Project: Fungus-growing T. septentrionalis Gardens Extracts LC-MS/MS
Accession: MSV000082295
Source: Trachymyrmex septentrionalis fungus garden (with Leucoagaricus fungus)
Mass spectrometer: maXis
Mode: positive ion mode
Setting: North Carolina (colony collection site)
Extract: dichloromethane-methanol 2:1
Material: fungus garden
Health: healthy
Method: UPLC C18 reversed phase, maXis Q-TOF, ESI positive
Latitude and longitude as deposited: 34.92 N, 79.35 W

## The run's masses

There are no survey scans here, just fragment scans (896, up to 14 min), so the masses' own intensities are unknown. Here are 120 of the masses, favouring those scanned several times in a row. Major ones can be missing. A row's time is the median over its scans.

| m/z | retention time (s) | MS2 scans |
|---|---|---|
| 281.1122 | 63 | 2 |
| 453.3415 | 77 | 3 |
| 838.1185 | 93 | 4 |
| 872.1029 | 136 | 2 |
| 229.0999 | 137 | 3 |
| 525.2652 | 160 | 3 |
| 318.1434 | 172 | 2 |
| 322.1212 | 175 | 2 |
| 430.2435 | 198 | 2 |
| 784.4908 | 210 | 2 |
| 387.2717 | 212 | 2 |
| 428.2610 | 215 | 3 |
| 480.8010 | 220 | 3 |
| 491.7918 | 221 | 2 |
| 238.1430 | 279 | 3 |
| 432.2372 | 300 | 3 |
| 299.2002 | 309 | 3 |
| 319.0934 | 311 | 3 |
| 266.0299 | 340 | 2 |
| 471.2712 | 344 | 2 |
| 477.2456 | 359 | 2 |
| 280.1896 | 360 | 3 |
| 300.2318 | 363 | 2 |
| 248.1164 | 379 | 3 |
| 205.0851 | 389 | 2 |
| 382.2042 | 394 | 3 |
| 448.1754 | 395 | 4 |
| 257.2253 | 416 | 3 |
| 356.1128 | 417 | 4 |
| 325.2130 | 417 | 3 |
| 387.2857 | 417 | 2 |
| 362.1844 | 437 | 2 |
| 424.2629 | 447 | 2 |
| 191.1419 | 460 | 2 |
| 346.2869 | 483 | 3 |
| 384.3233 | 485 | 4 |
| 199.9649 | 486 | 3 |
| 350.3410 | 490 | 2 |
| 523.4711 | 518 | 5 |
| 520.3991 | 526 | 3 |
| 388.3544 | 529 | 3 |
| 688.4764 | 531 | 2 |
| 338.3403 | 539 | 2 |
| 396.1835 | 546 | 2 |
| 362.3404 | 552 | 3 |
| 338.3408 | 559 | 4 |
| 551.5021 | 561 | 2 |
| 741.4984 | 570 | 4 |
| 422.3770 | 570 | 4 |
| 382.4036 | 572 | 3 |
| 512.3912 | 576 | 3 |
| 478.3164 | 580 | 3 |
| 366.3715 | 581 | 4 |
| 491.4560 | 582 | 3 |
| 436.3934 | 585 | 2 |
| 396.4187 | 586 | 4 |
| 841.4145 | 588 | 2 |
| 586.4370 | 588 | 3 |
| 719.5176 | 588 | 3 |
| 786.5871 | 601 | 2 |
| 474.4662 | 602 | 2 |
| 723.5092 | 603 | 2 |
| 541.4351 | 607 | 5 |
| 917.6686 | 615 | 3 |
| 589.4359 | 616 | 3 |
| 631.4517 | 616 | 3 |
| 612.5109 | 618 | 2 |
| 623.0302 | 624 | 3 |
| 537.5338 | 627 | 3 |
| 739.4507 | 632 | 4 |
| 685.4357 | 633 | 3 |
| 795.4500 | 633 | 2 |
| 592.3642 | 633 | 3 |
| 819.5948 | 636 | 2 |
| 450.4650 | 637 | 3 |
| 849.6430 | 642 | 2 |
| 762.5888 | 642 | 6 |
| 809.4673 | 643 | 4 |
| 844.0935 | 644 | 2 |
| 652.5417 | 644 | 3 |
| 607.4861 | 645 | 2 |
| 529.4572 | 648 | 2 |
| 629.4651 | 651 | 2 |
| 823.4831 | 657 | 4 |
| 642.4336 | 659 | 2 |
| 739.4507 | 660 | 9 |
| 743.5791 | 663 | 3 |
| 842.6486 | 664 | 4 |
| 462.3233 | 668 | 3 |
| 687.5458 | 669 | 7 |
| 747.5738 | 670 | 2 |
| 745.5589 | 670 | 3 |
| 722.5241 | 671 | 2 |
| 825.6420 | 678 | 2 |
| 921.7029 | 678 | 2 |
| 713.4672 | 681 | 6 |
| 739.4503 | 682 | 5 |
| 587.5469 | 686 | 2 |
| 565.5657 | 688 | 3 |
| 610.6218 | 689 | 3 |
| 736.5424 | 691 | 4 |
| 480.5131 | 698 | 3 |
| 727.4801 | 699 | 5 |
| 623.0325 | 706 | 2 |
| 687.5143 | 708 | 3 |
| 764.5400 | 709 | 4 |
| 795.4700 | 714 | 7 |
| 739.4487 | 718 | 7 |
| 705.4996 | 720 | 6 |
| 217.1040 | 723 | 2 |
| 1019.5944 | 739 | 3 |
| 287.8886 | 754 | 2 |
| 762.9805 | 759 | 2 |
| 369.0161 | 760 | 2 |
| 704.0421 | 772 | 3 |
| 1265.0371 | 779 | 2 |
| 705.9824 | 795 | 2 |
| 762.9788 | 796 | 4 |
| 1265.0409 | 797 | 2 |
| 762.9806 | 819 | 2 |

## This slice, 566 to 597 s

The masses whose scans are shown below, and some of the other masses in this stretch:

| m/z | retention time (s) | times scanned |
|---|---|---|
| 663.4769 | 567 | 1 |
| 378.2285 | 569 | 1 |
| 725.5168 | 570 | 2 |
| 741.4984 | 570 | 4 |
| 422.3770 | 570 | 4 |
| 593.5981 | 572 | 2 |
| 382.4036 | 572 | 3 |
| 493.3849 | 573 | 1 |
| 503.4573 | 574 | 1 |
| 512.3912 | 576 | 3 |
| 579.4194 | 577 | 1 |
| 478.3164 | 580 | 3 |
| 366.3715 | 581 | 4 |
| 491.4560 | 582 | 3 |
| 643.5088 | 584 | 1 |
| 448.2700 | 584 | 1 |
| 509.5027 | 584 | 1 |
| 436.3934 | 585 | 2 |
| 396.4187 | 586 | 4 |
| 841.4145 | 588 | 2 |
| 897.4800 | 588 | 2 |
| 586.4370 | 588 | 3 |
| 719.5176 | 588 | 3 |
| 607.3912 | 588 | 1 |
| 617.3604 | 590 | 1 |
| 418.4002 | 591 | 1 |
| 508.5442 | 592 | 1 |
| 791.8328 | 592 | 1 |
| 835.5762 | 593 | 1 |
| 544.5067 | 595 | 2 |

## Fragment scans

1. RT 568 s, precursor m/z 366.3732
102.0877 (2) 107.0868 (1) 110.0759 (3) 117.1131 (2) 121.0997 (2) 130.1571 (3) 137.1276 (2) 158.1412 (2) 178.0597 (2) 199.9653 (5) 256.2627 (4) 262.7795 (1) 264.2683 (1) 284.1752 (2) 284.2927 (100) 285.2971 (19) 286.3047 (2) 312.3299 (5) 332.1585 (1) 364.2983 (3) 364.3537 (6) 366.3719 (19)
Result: Ion formula probably C24H48NO+. This scan alone may not settle the call.

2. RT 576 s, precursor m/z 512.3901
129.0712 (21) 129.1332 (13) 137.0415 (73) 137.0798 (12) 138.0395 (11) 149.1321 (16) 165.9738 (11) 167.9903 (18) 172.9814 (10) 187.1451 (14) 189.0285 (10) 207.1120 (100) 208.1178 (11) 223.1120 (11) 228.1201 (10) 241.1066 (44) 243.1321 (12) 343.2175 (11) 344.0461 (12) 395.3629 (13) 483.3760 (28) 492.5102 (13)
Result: Small ions: 129.0712 C10H9+. No confident formula. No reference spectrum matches.

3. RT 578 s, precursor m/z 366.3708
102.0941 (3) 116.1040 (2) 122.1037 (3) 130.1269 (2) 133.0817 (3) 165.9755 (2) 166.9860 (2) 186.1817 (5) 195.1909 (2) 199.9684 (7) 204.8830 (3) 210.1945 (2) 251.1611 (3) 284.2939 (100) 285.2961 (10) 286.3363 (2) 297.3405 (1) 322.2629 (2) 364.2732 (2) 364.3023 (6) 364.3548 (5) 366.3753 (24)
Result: Ion formula probably C24H48NO+. This scan alone may not settle the call. Estimated probability 0.73.
Peak assignments: 366.3753 C24H48NO+ (precursor); 284.2939 C18H38NO+

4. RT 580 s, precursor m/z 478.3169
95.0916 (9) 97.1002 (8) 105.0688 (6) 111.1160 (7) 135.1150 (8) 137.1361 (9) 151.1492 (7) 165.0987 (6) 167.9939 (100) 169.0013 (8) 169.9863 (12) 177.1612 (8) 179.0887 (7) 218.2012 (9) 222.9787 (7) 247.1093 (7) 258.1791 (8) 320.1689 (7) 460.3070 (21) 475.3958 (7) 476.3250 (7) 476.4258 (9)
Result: Ion formula probably C27H44NO6+. Estimated probability 0.54.
Peak assignments: 460.3070 C27H42NO5+; 151.1492 C11H19+; 111.1160 C8H15+; 105.0688 C8H9+; 97.1002 C7H13+

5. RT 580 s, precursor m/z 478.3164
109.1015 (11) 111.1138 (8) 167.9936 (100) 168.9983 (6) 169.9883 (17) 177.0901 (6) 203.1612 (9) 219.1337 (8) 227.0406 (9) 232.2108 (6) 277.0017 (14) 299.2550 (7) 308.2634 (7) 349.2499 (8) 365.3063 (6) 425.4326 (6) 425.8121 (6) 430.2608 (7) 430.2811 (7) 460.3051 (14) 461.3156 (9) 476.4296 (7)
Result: Ion formula probably C27H44NO6+. Estimated probability 0.78.
Peak assignments: 460.3051 C27H42NO5+; 430.2608 C25H36NO5+; 365.3063 C23H41O3+; 177.0901 C11H13O2+; 109.1015 C8H13+

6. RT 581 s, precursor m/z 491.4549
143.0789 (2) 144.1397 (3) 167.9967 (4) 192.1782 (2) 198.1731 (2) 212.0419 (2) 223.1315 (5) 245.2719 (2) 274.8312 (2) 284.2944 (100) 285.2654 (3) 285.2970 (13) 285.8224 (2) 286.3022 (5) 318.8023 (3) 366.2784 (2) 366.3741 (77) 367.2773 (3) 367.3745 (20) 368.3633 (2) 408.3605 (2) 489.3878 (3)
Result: Candidate ion formulas, none certain: C31H59N2O2+ 0.27. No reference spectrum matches.

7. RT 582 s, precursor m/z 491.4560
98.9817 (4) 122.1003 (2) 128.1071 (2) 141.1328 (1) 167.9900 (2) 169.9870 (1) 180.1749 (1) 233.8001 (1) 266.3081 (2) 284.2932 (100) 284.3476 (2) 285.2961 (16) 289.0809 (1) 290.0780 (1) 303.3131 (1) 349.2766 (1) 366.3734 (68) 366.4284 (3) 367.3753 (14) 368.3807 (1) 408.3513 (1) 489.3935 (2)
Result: Candidate ion formulas, none certain: C31H59N2O2+ 0.38. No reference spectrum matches.

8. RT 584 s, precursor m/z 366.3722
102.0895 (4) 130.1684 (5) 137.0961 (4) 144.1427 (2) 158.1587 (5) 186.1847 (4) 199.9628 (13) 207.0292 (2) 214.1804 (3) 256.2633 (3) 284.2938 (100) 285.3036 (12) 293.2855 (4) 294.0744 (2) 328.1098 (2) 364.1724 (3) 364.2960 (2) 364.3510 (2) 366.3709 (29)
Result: Ion C24H48NO+, likely [M+H]+ of C24H47NO; structure open. This scan alone may not settle the call. Estimated probability 0.87.
Candidates for C24H47NO [M+H]+, with the chance of each: N-cyclohexyloctadecanamide, CCCCCCCCCCCCCCCCCC(=O)NC1CCCCC1 (38%); none of these (62%)
Peak assignments: 366.3709 C24H48NO+ (precursor); 284.2938 C18H38NO+; 137.0961 C9H13O+

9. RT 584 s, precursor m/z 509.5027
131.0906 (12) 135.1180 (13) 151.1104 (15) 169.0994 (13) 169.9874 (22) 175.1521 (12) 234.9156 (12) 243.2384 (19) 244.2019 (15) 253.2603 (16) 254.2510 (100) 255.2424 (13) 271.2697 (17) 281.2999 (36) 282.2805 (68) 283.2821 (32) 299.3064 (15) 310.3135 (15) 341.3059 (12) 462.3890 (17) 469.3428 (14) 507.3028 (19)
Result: Composition C32H65N2O2+; not identified further. This scan alone may not settle the call. Some main peaks are unassigned, so the spectrum may be mixed.

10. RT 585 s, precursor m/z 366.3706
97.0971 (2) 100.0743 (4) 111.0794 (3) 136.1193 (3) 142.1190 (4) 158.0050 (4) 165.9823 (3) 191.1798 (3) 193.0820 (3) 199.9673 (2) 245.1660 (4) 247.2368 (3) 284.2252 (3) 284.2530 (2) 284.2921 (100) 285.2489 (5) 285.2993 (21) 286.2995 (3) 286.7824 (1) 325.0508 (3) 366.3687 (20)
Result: Composition C24H48NO+; not identified further. This scan alone may not settle the call.

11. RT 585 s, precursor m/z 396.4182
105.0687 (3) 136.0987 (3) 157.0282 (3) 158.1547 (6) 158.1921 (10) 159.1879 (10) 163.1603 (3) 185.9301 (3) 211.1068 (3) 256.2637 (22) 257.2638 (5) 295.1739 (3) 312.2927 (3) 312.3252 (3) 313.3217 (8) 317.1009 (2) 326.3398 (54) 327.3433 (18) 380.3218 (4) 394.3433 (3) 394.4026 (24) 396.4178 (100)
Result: Ion C26H54NO+, likely [M+H]+ of C26H53NO; structure open. This scan alone may not settle the call. Estimated probability 0.78.
Candidates for C26H53NO [M+H]+, with the chance of each: N-decylhexadecanamide, CCCCCCCCCCCCCCCC(=O)NCCCCCCCCCC (10%); amylamine-C21:0, CCCCCCCCCCCCCCCCCCCCC(=O)NCCCCC (5%); none of these (85%)
Peak assignments: 396.4178 C26H54NO+ (precursor); 326.3398 C21H44NO+; 312.3252 C20H42NO+; 256.2637 C16H34NO+; 158.1547 C9H20NO+

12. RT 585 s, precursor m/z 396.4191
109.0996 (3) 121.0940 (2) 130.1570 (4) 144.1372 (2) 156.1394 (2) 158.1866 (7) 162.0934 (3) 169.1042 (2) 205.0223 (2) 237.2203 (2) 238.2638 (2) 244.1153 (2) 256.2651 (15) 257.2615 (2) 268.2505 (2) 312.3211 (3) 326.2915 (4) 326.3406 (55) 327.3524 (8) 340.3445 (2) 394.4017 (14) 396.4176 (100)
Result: Ion C26H54NO+, likely [M+H]+ of C26H53NO; structure open. This scan alone may not settle the call. Estimated probability 0.78.
Candidates for C26H53NO [M+H]+, with the chance of each: N-decylhexadecanamide, CCCCCCCCCCCCCCCC(=O)NCCCCCCCCCC (10%); amylamine-C21:0, CCCCCCCCCCCCCCCCCCCCC(=O)NCCCCC (5%); none of these (85%)
Peak assignments: 396.4176 C26H54NO+ (precursor); 326.3406 C21H44NO+; 256.2651 C16H34NO+

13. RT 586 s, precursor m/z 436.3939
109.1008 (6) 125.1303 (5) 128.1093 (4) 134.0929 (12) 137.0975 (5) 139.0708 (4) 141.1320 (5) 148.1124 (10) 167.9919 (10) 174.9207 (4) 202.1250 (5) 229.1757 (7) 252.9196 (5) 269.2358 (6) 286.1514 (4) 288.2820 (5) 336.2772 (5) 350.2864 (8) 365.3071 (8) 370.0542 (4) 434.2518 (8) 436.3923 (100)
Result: Small ions: 148.1124 C10H14N+, 109.1008 C8H13+. No confident formula. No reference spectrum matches.

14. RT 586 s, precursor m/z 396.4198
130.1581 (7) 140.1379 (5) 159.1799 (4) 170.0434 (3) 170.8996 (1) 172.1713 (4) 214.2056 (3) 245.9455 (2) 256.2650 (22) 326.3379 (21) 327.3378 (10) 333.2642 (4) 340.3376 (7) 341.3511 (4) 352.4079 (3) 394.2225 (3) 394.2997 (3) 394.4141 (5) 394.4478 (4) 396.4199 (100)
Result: Ion formula probably C26H54NO+.

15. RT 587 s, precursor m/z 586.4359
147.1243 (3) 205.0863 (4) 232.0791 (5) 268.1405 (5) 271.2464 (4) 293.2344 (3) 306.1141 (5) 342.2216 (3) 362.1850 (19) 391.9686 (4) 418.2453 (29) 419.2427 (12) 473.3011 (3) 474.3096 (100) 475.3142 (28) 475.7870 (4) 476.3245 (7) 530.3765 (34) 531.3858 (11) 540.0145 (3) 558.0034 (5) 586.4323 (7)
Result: Ion formula probably C36H61NO3P+. This scan alone may not settle the call.

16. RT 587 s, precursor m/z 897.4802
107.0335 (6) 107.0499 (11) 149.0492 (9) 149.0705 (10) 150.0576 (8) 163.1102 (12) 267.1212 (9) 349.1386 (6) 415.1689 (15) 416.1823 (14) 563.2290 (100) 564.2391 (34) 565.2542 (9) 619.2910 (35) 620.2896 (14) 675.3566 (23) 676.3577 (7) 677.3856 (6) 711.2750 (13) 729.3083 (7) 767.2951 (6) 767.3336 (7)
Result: Ion formula probably C53H69O12+. Estimated probability 0.57.
Candidates for C53H68O12 [M+H]+, with the chance of each: CC(C)(C)c1cc(CCC(=O)OCC(COC(=O)CCc2ccc(O)cc2)(COC(=O)CCc2ccc(O)cc2)COC(=O)CCc2cc(C(C)(C)C)c(O)c(C(C)(C)C)c2)ccc1O (in silico) (14%); none of these (86%)
Peak assignments: 711.2750 C41H43O11+; 675.3566 C40H51O9+; 619.2910 C36H43O9+; 564.2391 C32H36O9+•; 563.2290 C32H35O9+; 416.1823 C23H28O7+•; 415.1689 C30H23O2+; 267.1212 C14H19O5+; 107.0499 C7H7O+; 107.0335 C3H7O4+

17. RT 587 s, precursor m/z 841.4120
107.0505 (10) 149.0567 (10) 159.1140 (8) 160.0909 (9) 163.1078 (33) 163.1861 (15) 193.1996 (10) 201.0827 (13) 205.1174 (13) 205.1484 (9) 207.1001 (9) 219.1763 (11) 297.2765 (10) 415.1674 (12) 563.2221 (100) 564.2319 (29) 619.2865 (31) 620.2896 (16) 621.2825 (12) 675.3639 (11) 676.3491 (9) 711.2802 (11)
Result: Ion formula probably C49H61O12+. This scan alone may not settle the call.

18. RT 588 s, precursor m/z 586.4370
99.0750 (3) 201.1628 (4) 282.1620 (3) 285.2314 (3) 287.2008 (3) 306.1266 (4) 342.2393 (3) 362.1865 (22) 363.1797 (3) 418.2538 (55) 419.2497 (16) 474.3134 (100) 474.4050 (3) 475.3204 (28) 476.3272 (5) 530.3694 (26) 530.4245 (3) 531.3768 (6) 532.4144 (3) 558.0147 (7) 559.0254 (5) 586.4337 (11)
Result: Ion C36H61NO3P+, likely [M+H]+ of C36H60NO3P; structure open. Estimated probability 0.80.
Candidates for C36H60NO3P [M+H]+, with the chance of each: CCCCN(CCCC)P(=O)(Oc1ccc(C(C)(C)C)cc1C(C)(C)C)Oc1ccc(C(C)(C)C)cc1C(C)(C)C (in silico) (11%); CC(C)(C)c1cc(C(C)(C)C)c(OP(N)(=O)Oc2c(C(C)(C)C)cc(C(C)(C)C)cc2C(C)(C)C)c(C(C)(C)C)c1 (in silico) (3%); none of these (86%)
Peak assignments: 586.4337 C36H61NO3P+ (precursor); 476.3272 C28H47NO3P+; 475.3204 C28H46NO3P+•; 474.3134 C28H45NO3P+; 418.2538 C24H37NO3P+; 362.1865 C20H29NO3P+

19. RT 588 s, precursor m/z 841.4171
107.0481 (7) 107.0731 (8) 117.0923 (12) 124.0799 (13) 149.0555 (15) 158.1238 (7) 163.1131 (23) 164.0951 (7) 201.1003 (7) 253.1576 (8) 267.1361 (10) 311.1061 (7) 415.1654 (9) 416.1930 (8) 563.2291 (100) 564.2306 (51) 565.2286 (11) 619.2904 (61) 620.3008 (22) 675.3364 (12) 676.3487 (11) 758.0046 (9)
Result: Ion formula probably C49H61O12+. This scan alone may not settle the call. Estimated probability 0.76.
Candidates for C49H60O12 [M+H]+, with the chance of each: CC(C)(C)c1cc(CCC(=O)OCC(COC(=O)CCc2ccc(O)cc2)(COC(=O)CCc2ccc(O)cc2)COC(=O)CCc2ccc(O)cc2)cc(C(C)(C)C)c1O (14%); none of these (86%)
Peak assignments: 676.3487 C36H52O12+•; 620.3008 C36H44O9+•; 619.2904 C36H43O9+; 565.2286 C28H37O12+; 563.2291 C32H35O9+; 311.1061 C22H15O2+; 267.1361 C18H19O2+; 253.1576 C18H21O+; 163.1131 C11H15O+; 117.0923 C6H13O2+; 107.0481 C7H7O+

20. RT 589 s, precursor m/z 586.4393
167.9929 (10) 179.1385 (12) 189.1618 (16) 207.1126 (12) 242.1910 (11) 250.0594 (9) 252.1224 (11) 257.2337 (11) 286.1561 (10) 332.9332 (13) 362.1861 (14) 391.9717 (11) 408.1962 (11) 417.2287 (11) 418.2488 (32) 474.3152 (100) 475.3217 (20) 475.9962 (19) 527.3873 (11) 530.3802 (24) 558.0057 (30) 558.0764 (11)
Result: Ion C36H61NO3P+, likely [M+H]+ of C36H60NO3P; structure open. This scan alone may not settle the call. Estimated probability 0.77.
Candidates for C36H60NO3P [M+H]+, with the chance of each: CCCCN(CCCC)P(=O)(Oc1ccc(C(C)(C)C)cc1C(C)(C)C)Oc1ccc(C(C)(C)C)cc1C(C)(C)C (in silico) (9%); CC(C)(C)c1cc(C(C)(C)C)c(OP(N)(=O)Oc2c(C(C)(C)C)cc(C(C)(C)C)cc2C(C)(C)C)c(C(C)(C)C)c1 (in silico) (3%); none of these (88%)
Peak assignments: 530.3802 C32H53NO3P+; 475.3217 C28H46NO3P+•; 474.3152 C28H45NO3P+; 418.2488 C24H37NO3P+; 362.1861 C20H29NO3P+; 286.1561 C14H25NO3P+; 242.1910 C17H24N+

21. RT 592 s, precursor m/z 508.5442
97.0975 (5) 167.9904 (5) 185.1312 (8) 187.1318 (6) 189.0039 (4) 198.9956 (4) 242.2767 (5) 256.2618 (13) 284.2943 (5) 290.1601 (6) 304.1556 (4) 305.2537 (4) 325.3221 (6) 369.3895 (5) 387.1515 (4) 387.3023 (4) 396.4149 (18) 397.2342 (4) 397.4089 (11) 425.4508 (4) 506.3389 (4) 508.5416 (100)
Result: Ion formula probably C34H70NO+.

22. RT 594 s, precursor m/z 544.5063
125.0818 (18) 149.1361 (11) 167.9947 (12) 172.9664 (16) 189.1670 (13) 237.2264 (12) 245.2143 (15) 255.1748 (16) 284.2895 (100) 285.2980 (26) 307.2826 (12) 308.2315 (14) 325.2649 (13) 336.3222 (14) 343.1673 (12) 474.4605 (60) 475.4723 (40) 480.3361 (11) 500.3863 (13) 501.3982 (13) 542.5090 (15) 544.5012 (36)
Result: Ion formula probably C36H66NO2+. This scan alone may not settle the call. Some main peaks are unassigned, so the spectrum may be mixed.

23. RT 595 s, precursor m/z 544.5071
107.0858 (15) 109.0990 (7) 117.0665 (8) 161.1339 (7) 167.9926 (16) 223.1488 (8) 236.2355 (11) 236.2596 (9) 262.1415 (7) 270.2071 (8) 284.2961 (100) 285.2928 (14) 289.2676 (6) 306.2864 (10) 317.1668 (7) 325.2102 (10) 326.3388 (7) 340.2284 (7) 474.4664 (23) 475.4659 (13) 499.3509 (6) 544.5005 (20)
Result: Ion formula probably C36H66NO2+. Estimated probability 0.71.
Peak assignments: 474.4664 C32H60NO+; 284.2961 C18H38NO+; 223.1488 C17H19+; 161.1339 C12H17+; 107.0858 C8H11+

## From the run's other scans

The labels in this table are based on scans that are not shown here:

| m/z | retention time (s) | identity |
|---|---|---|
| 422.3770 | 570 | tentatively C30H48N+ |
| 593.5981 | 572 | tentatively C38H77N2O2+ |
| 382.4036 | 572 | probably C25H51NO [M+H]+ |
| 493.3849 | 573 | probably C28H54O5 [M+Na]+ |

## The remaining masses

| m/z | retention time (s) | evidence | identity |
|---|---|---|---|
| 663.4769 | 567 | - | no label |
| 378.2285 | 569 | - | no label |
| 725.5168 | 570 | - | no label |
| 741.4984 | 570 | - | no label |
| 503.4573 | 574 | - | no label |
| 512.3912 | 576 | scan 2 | no label |
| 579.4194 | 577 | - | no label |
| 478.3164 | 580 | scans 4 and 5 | tentatively C27H44NO6+ |
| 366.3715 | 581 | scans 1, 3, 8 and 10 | probably C24H47NO [M+H]+ |
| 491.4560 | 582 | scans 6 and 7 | no label |
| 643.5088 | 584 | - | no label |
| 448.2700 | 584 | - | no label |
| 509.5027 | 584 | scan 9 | probably C32H65N2O2+ (the spectrum may be mixed) |
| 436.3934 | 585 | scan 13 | no label |
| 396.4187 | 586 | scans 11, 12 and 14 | probably C26H53NO [M+H]+ |
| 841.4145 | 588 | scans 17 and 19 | tentatively C49H61O12+ |
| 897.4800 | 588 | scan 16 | tentatively C53H69O12+ |
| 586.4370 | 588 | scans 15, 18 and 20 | probably C36H60NO3P [M+H]+ |
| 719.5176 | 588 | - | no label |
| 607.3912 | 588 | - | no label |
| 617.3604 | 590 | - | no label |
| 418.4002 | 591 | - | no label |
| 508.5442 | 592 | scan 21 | tentatively C34H70NO+ |
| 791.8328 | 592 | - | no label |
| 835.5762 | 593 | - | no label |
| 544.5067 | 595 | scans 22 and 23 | tentatively C36H66NO2+ (the spectrum may be mixed) |